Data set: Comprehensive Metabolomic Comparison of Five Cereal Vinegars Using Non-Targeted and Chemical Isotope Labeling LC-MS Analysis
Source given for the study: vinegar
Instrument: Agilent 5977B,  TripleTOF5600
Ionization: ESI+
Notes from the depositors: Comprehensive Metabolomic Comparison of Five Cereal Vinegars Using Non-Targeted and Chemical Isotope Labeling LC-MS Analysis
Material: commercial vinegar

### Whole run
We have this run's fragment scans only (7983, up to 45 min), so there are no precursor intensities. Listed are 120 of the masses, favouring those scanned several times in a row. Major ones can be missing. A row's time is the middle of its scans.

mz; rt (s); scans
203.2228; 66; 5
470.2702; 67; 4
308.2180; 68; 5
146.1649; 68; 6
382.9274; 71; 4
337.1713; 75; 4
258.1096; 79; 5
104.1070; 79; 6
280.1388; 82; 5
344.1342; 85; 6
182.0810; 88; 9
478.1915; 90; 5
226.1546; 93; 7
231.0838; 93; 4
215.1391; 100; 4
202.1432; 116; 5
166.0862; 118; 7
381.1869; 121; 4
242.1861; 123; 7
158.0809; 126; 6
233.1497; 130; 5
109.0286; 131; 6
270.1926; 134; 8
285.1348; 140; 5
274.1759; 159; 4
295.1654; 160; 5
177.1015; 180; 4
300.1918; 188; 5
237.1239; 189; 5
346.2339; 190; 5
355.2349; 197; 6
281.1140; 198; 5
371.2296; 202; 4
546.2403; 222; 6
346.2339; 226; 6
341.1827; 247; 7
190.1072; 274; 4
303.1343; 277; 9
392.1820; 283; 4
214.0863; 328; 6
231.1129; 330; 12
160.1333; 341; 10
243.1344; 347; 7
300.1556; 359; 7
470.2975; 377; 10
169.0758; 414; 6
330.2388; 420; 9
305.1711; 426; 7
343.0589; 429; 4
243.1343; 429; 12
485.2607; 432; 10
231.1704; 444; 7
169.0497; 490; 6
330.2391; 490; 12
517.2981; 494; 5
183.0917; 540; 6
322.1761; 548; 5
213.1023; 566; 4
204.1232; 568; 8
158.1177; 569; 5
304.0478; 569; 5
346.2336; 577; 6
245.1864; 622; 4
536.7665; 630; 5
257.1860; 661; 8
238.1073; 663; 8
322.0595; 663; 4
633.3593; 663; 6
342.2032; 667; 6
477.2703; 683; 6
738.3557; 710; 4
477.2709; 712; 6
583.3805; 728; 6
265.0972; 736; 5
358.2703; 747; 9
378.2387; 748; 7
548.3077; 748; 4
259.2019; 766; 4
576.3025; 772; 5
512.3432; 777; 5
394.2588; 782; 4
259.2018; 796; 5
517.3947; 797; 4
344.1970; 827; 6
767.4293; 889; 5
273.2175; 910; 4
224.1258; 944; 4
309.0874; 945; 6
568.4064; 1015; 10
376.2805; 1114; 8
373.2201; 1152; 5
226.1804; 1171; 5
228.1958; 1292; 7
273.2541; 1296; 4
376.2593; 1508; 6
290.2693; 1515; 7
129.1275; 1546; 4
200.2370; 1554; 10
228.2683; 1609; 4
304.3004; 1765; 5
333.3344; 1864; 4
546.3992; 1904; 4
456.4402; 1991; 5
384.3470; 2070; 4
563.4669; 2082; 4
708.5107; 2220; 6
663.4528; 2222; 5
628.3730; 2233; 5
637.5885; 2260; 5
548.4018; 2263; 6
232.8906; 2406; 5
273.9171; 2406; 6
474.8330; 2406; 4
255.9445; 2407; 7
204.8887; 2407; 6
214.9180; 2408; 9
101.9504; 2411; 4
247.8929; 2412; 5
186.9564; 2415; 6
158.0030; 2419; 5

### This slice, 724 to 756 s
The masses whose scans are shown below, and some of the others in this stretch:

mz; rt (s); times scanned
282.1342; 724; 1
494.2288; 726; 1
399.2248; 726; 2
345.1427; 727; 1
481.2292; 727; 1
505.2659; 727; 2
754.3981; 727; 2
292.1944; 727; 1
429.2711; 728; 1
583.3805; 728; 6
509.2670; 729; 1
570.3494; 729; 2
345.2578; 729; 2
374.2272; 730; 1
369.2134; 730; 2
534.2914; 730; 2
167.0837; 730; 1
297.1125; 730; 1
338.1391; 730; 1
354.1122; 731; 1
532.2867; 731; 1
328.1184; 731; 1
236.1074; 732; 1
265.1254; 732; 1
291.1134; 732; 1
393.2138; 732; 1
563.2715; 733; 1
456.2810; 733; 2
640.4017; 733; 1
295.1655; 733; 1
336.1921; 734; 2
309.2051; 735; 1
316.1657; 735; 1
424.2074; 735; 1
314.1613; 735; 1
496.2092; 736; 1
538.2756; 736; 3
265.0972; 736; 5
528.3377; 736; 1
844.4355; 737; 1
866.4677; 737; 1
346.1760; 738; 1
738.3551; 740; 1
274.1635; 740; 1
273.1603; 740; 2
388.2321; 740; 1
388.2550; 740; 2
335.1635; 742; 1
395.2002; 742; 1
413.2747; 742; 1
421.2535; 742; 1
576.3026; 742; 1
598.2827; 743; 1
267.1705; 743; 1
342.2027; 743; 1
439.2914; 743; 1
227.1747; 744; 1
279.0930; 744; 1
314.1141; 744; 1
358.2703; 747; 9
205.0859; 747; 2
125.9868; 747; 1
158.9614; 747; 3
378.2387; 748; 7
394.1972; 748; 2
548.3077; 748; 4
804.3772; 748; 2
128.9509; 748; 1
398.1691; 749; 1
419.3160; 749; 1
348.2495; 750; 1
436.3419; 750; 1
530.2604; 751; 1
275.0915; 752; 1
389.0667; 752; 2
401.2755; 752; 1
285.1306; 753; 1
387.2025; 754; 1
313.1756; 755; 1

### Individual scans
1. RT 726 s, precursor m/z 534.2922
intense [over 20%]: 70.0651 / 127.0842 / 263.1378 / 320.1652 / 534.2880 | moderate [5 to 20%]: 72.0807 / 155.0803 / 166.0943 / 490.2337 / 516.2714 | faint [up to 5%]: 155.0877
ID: Ion C26H40N5O7+, likely [M+H]+ of C26H39N5O7; structure open. A better scan would help confirm this. Confidence 0.86.
Assigned peaks: 534.2880 C26H40N5O7+ (precursor); 490.2337 C23H32N5O7+ loss of C3H8; 155.0803 C5H9N5O+•; 72.0807 C4H10N+; 70.0651 C4H8N+
Ranked candidates for C26H39N5O7 [M+H]+: CC(C)CC(N)C(=O)NC(C(=O)NC(Cc1ccccc1)C(=O)N1CCCC1C(=O)NCC(=O)O)C(C)O: 13%; none of these: 87%

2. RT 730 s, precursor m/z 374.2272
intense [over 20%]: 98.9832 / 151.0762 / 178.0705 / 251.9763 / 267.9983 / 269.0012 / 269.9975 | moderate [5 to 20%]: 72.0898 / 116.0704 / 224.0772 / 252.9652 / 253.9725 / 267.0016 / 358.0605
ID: By mass alone: 116.0704 C5H10NO2+.

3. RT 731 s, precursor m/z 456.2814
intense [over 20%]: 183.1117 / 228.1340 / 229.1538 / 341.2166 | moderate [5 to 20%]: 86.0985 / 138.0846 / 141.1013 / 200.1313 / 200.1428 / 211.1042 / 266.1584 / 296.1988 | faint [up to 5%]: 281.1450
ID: Tentative composition C21H38N5O6+. This spectrum alone may not be enough to confirm it. Confidence 0.61.
Assigned peaks: 341.2166 C16H29N4O4+ loss of C5H9NO2; 228.1340 C10H18N3O3+; 211.1042 C5H15N4O5+; 200.1428 C14H18N+; 183.1117 C7H13N5O+•

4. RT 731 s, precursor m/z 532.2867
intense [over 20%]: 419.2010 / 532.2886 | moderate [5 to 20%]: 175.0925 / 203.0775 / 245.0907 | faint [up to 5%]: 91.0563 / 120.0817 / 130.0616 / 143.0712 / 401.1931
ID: By mass alone: 143.0712 C7H11O3+, 120.0817 C8H10N+.

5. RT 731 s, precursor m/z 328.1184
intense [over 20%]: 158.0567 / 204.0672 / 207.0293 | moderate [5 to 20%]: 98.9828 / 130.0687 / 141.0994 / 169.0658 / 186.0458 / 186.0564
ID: Ranked ion formulas (unconfirmed): C18H18NO5+, score 0.80. If right, neutral C18H17NO5, [M+H]+. Assuming C18H18NO5+: assigned product ions: 207.0293 C10H7O5+, 204.0672 C11H10NO3+, 186.0564 C11H8NO2+, 169.0658 C12H9O+.

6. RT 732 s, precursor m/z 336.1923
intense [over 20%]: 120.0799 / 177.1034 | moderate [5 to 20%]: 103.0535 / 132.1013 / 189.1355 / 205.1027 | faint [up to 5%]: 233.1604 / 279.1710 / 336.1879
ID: Ion C17H26N3O4+, likely [M+H]+ of C17H25N3O4; structure open. Confidence 0.98.
Assigned peaks: 279.1710 C15H23N2O3+ loss of C2H3NO; 205.1027 C16H13+; 177.1034 C10H13N2O+ loss of C7H13NO3; 132.1013 C6H14NO2+; 120.0799 C8H10N+; 103.0535 C8H7+
Ranked candidates for C17H25N3O4 [M+H]+: Gly-Phe-Leu, CC(C)CC(NC(=O)C(Cc1ccccc1)NC(=O)CN)C(=O)O: 20%; Gly-Phe-Ile, CCC(C)C(NC(=O)C(Cc1ccccc1)NC(=O)CN)C(=O)O: 6%; Phe-Gly-Leu, CC(C)CC(NC(=O)CNC(=O)C(N)Cc1ccccc1)C(=O)O: 3%; none of these: 71%

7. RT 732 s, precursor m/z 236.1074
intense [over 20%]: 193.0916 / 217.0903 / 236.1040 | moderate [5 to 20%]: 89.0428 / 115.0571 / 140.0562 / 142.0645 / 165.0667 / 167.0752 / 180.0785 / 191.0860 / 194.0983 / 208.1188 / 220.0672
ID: Precursor loses C2H2O to 194.0983, CH3NO to 191.0860.

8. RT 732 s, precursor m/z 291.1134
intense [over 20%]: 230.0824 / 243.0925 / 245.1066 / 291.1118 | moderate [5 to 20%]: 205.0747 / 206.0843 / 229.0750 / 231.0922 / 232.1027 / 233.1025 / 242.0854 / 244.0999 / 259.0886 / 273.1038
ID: Ion C18H15N2O2+, likely [M+H]+ of C18H14N2O2; structure open. Confidence 0.94.
Assigned peaks: 291.1118 C18H15N2O2+ (precursor); 273.1038 C18H13N2O+ loss of H2O; 259.0886 C17H11N2O+ loss of CH4O; 245.1066 C17H13N2+ loss of CH2O2; 243.0925 C17H11N2+ loss of CH4O2; 242.0854 C17H10N2+•; 231.0922 C16H11N2+ loss of C2H4O2; 229.0750 C16H9N2+ loss of C2H6O2; 206.0843 C14H10N2+•

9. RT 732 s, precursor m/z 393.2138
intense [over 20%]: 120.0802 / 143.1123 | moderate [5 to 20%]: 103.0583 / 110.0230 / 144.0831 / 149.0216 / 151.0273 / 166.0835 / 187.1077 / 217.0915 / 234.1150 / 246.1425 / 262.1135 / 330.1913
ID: Ion C19H29N4O5+, likely [M+H]+ of C19H28N4O5; structure open. A better scan would help confirm this. Confidence 0.89.
Assigned peaks: 330.1913 C14H26N4O5+•; 234.1150 C16H14N2+•; 187.1077 C8H15N2O3+; 166.0835 C4H12N3O4+; 120.0802 C8H10N+; 110.0230 C5H4NO2+
Ranked candidates for C19H28N4O5 [M+H]+: Phe-Asn-Ile, CCC(C)C(NC(=O)C(CC(N)=O)NC(=O)C(N)Cc1ccccc1)C(=O)O: 10%; Phe-Asn-Leu, CC(C)CC(NC(=O)C(CC(N)=O)NC(=O)C(N)Cc1ccccc1)C(=O)O: 4%; none of these: 86%

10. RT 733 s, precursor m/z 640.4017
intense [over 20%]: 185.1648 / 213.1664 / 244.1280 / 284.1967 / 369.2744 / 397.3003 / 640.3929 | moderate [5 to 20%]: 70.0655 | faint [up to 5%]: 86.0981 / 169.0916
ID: Tentative composition C30H54N7O8+. Confidence 0.51.
Assigned peaks: 397.3003 C17H41N4O6+; 284.1967 C14H26N3O3+; 185.1648 C10H21N2O+; 70.0655 C4H8N+

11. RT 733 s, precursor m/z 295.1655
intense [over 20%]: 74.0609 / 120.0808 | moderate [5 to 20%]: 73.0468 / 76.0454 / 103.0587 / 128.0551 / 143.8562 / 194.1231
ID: Ion C15H23N2O4+, likely [M+H]+ of C15H22N2O4; structure open. Confidence 0.85.
Assigned peaks: 120.0808 C8H10N+ loss of C7H13NO4; 74.0609 C3H8NO+
Ranked candidates for C15H22N2O4 [M+H]+: CC(C)C(NC(=O)C(O)C(N)Cc1ccccc1)C(=O)O: 14%; CCOC(=O)C(Cc1ccccc1)NC(=O)C(N)COC: 3%; none of these: 83%

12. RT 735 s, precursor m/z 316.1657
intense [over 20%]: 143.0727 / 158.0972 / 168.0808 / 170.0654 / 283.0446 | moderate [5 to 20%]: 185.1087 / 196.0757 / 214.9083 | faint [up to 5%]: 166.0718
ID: Ion C17H22N3O3+, likely [M+H]+ of C17H21N3O3; structure open. Confidence 0.88.
Assigned peaks: 196.0757 C13H10NO+ loss of C4H12N2O2; 185.1087 C12H13N2+ loss of C5H9NO3; 168.0808 C12H10N+ loss of C5H12N2O3; 158.0972 C11H12N+ loss of C6H10N2O3; 143.0727 C10H9N+•
Ranked candidates for C17H21N3O3 [M+H]+: COC(=O)C(C)NC(=O)C1Cc2c([nH]c3ccccc23)C(C)N1 (in silico): 8%; COC(=O)C1Cc2c([nH]c3ccccc23)C(C)N1C(=O)C(C)N: 4%; none of these: 88%

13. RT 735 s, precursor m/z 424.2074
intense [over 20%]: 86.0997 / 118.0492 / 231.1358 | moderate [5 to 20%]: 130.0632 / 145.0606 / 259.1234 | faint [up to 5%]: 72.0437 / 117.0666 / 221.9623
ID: Ion C20H30N3O7+, likely [M+H]+ of C20H29N3O7; structure open. Confidence 0.99. Likely class: Polypeptides.
Assigned peaks: 259.1234 C18H15N2+; 231.1358 C10H19N2O4+ loss of C10H11NO3; 145.0606 C5H9N2O3+; 118.0492 C4H8NO3+; 117.0666 C4H9N2O2+

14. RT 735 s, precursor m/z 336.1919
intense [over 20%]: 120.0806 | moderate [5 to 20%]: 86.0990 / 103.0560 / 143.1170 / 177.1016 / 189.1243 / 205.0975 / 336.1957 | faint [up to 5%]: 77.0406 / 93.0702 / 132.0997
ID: Ion C17H26N3O4+, likely [M+H]+ of C17H25N3O4; structure open. Confidence 1.00. Likely class: Polypeptides.
Assigned peaks: 336.1957 C17H26N3O4+ (precursor); 205.0975 C11H13N2O2+ loss of C6H13NO2; 189.1243 C8H17N2O3+ loss of C9H9NO; 177.1016 C10H13N2O+ loss of C7H13NO3; 143.1170 C7H15N2O+ loss of C10H11NO3; 120.0806 C8H10N+
Ranked candidates for C17H25N3O4 [M+H]+: Phe-Gly-Leu, CC(C)CC(NC(=O)CNC(=O)C(N)Cc1ccccc1)C(=O)O: 46%; Phe-Gly-Ile, CCC(C)C(NC(=O)CNC(=O)C(N)Cc1ccccc1)C(=O)O: 5%; none of these: 49%

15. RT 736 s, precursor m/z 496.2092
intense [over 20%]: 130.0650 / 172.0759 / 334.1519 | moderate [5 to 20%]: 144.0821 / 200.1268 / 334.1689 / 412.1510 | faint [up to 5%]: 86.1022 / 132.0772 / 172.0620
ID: By mass alone: 144.0821 C10H10N+, 130.0650 C9H8N+.

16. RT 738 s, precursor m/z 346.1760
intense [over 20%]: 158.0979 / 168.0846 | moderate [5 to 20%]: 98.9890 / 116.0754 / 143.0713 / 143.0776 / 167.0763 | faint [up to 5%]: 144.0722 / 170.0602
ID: Tentative composition C18H24N3O4+. Confidence 0.68.
Assigned peaks: 170.0602 C11H8NO+ loss of C7H16N2O3; 158.0979 C11H12N+ loss of C7H12N2O4; 143.0713 C7H11O3+
Ranked candidates for C18H23N3O4 [M+H]+: COC(=O)N1C(C2c3[nH]c4ccccc4c3CCN2O)COC1(C)C: 20%; none of these: 80%

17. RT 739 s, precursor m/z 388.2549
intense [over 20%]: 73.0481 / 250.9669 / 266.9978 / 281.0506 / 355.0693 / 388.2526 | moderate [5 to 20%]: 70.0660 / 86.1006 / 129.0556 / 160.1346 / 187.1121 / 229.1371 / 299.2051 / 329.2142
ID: By mass alone: 160.1346 C8H18NO2+, 129.0556 C6H9O3+, 70.0660 C4H8N+.

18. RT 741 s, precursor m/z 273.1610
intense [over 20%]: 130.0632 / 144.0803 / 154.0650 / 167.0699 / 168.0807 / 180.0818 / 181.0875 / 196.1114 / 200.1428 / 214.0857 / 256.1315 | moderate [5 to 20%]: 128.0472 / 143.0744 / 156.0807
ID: Ion C16H21N2O2+, likely [M+H]+ of C16H20N2O2; structure open. Confidence 0.96.
Assigned peaks: 214.0857 C13H12NO2+ loss of C3H9N; 200.1428 C14H18N+ loss of C2H3NO2; 196.1114 C14H14N+ loss of C2H7NO2; 180.0818 C13H10N+; 168.0807 C12H10N+ loss of C4H11NO2; 156.0807 C11H10N+ loss of C5H11NO2; 154.0650 C11H8N+ loss of C5H13NO2; 144.0803 C10H10N+ loss of C6H11NO2; 143.0744 C10H9N+•
Ranked candidates for C16H20N2O2 [M+H]+: CC(C)CC1NC(C(=O)O)Cc2c1[nH]c1ccccc21: 16%; CCCCC1NC(C(=O)O)Cc2c1[nH]c1ccccc21: 6%; CC(C)=CCc1[nH]c2ccccc2c1CC(N)C(=O)O: 4%; none of these: 74%

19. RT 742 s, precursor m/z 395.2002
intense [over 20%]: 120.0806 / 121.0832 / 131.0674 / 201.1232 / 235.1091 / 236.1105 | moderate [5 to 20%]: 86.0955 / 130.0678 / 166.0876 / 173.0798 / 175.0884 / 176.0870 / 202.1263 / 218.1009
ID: Composition C19H28N3O6+; not identified further. What was isolated is the M+1 isotope of that ion.

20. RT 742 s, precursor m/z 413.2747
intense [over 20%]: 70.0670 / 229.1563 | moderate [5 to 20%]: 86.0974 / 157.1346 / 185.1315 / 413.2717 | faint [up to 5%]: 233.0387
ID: Ion C20H37N4O5+, likely [M+H]+ of C20H36N4O5; structure open. Confidence 0.98. Likely class: Polypeptides.
Assigned peaks: 413.2717 C20H37N4O5+ (precursor); 229.1563 C11H21N2O3+ loss of C9H16N2O2; 185.1315 C14H17+; 157.1346 C8H17N2O+; 86.0974 C5H12N+

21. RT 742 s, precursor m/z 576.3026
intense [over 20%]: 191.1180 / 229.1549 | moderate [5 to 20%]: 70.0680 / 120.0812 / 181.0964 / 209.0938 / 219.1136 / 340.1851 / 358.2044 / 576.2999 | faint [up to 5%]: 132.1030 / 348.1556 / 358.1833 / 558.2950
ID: Ion C28H42N5O8+, likely [M+H]+ of C28H41N5O8; structure open. Confidence 0.98. Likely class: Polypeptides.
Assigned peaks: 576.2999 C28H42N5O8+ (precursor); 358.2044 C21H28NO4+; 348.1556 C17H22N3O5+; 229.1549 C11H21N2O3+; 219.1136 C12H15N2O2+; 209.0938 C10H13N2O3+; 191.1180 C11H15N2O+; 132.1030 C6H14NO2+; 120.0812 C8H10N+

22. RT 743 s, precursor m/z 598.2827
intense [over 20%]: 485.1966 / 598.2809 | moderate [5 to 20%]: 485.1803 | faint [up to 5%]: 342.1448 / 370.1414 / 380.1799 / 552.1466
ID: Comes out with scan 21, and together they fit one molecule, C28H41N5O8, as [M+H]+ there and [M+Na]+ here. So this ion is probably C28H41N5NaO8+.
Assigned peaks: 598.2809 C28H41N5NaO8+ (precursor); 370.1414 C19H20N3O5+

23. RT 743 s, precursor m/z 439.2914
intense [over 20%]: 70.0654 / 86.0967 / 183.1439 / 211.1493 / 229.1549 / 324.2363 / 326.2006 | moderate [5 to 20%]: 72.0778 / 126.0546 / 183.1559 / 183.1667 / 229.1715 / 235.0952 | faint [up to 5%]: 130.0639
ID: Ion C22H39N4O5+, likely [M+H]+ of C22H38N4O5; structure open. Confidence 0.96. Likely class: Polypeptides.
Assigned peaks: 326.2006 C20H26N2O2+•; 229.1715 C15H21N2+; 229.1549 C11H21N2O3+; 211.1493 C16H19+; 126.0546 C6H8NO2+; 86.0967 C5H12N+; 70.0654 C4H8N+
Ranked candidates for C22H38N4O5 [M+H]+: CC(C)CC(N)C(=O)N1CCCC1C(=O)N1CCCC1C(=O)NC(CC(C)C)C(=O)O: 12%; CCC(C)C(NC(=O)C1CCCN1C(=O)C1CCCN1C(=O)C(N)CC(C)C)C(=O)O (in silico): 7%; CCC(C)C(N)C(=O)N1CCCC1C(=O)N1CCCC1C(=O)NC(C(=O)O)C(C)CC (in silico): 4%; none of these: 77%

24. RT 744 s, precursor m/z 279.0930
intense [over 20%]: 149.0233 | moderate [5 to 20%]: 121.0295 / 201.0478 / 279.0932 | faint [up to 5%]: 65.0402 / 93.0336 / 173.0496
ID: Composition C18H16OP+; not identified further. Much of the strong signal is not assigned to this ion.

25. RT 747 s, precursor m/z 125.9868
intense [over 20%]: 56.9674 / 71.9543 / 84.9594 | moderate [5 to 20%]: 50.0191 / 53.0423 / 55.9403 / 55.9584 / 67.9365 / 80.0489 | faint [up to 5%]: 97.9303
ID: Likely inorganic or metal-containing ion. Confidence 0.80.

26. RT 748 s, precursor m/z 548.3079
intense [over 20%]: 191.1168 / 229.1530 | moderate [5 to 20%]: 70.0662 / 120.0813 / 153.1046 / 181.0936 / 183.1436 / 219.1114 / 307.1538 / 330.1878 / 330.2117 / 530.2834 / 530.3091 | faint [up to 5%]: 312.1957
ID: By mass alone: 120.0813 C8H10N+, 70.0662 C4H8N+.

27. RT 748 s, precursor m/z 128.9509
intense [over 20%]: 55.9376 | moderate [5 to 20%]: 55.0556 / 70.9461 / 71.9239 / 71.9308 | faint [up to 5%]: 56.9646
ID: Likely inorganic or metal-containing ion. Confidence 0.80.

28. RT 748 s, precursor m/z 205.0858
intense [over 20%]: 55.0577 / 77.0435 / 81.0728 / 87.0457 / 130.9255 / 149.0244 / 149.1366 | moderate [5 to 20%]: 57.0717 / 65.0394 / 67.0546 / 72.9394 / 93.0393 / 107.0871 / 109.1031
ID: Tentative composition C12H13O3+. A better scan would help confirm this. Much of the strong signal is not assigned to this ion.

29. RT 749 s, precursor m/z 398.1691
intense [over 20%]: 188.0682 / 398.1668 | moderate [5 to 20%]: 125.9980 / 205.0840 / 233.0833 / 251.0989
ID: Tentative composition C19H25N3NaO5+. Confidence 0.52.
Assigned peaks: 398.1668 C19H25N3NaO5+ (precursor); 251.0989 C10H16N2NaO4+ loss of C9H9NO; 205.0840 C10H14NaO3+ loss of C9H11N3O2
Ranked candidates for C19H25N3O5 [M+Na]+: COc1ccc2c(c1)cc(C(=O)NC(C(=O)NCCC(=O)O)C(C)C)n2C: 15%; none of these: 85%

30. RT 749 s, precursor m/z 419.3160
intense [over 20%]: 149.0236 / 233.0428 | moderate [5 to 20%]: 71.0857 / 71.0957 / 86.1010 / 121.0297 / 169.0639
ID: Composition C26H43O4+; not identified further. Confidence 0.98. Likely class: Benzene and substituted derivatives.
Assigned peaks: 169.0639 C12H9O+; 149.0236 C8H5O3+; 121.0297 C7H5O2+; 71.0857 C5H11+
Ranked candidates for C26H42O4 [M+H]+: Octyl decyl phthalate, CCCCCCCCCCOC(=O)c1ccccc1C(=O)OCCCCCCCC: 11%; Di(2-nonyl) phthalate, CCCCCCCC(C)OC(=O)c1ccccc1C(=O)OC(C)CCCCCCC: 7%; bis(4,5-dimethylheptyl) benzene-1,2-dicarboxylate, CCC(C)C(C)CCCOC(=O)c1ccccc1C(=O)OCCCC(C)C(C)CC: 6%; Diisononyl phthalate, CC(C)CCCCCCOC(=O)c1ccccc1C(=O)OCCCCCCC(C)C: 5%; Dinonyl phthalate, CCCCCCCCCOC(=O)c1ccccc1C(=O)OCCCCCCCCC: 4%; none of these: 67%

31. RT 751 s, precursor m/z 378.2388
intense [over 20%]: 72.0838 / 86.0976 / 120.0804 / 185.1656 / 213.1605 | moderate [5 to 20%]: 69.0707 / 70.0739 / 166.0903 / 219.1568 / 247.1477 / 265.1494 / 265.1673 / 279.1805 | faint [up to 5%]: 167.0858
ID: [M+H]+ of C20H31N3O4; a weak lead is Ile-Val-Phe, CCC(C)C(N)C(=O)NC(C(=O)NC(Cc1ccccc1)C(=O)O)C(C)C or something close to it. Confidence 0.53.
Assigned peaks: 247.1477 C19H19+; 213.1605 C11H21N2O2+ loss of C9H11NO2; 185.1656 C10H21N2O+ loss of C10H11NO3; 120.0804 C8H10N+; 86.0976 C5H12N+; 69.0707 C5H9+
Ranked candidates for C20H31N3O4 [M+H]+: Ile-Val-Phe, CCC(C)C(N)C(=O)NC(C(=O)NC(Cc1ccccc1)C(=O)O)C(C)C: 43%; Leu-Val-Phe, CC(C)CC(N)C(=O)NC(C(=O)NC(Cc1ccccc1)C(=O)O)C(C)C: 4%; Val-Ile-Phe, CCC(C)C(NC(=O)C(N)C(C)C)C(=O)NC(Cc1ccccc1)C(=O)O: 3%; none of these: 50%

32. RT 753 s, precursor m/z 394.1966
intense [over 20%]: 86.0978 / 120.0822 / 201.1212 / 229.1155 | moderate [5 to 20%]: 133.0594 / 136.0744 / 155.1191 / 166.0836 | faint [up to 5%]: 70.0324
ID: Composition C19H28N3O6+; not identified further. A better scan would help confirm this.

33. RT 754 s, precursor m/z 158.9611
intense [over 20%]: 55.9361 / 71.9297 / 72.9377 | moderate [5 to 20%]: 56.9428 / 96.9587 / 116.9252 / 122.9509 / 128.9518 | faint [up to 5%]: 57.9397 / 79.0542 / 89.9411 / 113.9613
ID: Likely inorganic or metal-containing ion. Confidence 0.80.

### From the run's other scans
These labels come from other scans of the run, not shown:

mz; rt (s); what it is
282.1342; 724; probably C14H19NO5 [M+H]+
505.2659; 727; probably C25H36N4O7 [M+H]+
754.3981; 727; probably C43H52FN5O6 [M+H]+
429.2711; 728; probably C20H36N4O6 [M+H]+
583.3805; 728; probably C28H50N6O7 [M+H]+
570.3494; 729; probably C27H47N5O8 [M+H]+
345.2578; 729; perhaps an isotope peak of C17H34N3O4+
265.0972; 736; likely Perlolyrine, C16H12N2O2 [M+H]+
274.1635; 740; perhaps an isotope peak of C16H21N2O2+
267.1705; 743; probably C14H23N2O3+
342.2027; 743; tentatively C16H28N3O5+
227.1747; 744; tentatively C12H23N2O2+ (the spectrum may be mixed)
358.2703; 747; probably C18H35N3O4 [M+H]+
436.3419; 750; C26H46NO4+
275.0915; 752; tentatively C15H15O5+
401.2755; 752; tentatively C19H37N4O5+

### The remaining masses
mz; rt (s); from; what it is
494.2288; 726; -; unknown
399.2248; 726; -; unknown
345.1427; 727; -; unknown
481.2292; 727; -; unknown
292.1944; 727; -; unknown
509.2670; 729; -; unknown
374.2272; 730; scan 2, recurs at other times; unknown (perhaps background, or a peak's tail)
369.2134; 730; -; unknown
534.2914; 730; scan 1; probably C26H39N5O7 [M+H]+
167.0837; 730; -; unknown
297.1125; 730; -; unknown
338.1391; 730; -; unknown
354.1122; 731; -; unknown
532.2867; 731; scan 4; unknown
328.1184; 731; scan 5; unknown
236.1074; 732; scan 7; unknown
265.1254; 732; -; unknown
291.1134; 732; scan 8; probably C18H14N2O2 [M+H]+
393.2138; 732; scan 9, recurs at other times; probably C19H28N4O5 [M+H]+ (perhaps background, or a peak's tail)
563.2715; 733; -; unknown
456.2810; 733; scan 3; tentatively C21H38N5O6+
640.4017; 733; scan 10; tentatively C30H54N7O8+
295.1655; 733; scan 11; probably C15H22N2O4 [M+H]+
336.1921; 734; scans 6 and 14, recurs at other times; probably C17H25N3O4 [M+H]+ (perhaps background, or a peak's tail)
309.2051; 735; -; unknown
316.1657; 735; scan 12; probably C17H21N3O3 [M+H]+
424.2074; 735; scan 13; probably C20H29N3O7 [M+H]+
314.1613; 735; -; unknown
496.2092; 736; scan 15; unknown
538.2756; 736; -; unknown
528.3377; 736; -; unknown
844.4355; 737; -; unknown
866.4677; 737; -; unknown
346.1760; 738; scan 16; tentatively C18H24N3O4+
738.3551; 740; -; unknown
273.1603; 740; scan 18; probably C16H20N2O2 [M+H]+
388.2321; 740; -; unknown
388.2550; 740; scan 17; unknown
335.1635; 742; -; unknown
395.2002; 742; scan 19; perhaps an isotope peak of C19H28N3O6+
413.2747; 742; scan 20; probably C20H36N4O5 [M+H]+
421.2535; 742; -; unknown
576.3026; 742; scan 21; probably C28H41N5O8 [M+H]+
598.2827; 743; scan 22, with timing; probably [M+Na]+ of the molecule that gives 576.3026 (C28H41N5O8)
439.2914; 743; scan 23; probably C22H38N4O5 [M+H]+
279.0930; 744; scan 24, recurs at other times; probably C18H16OP+ (the spectrum may be mixed) (perhaps background, or a peak's tail)
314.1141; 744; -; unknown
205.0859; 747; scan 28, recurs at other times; tentatively C12H13O3+ (the spectrum may be mixed) (perhaps background, or a peak's tail)
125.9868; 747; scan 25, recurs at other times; probably an inorganic or metal-containing ion (perhaps background, or a peak's tail)
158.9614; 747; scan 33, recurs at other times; probably an inorganic or metal-containing ion (perhaps background, or a peak's tail)
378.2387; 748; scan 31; tentatively Ile-Val-Phe or an isomer, C20H31N3O4 [M+H]+
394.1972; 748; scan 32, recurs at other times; probably C19H28N3O6+ (perhaps background, or a peak's tail)
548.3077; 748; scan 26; unknown
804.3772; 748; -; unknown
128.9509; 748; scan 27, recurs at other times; probably an inorganic or metal-containing ion (perhaps background, or a peak's tail)
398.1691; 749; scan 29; tentatively C19H25N3NaO5+
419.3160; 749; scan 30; C26H43O4+
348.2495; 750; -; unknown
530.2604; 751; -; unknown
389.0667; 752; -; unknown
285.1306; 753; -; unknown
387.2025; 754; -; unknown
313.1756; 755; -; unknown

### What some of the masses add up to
- At 742 s, 2 masses probably come from one molecule, C28H41N5O8: 576.3026 [M+H]+ and 598.2827 [M+Na]+.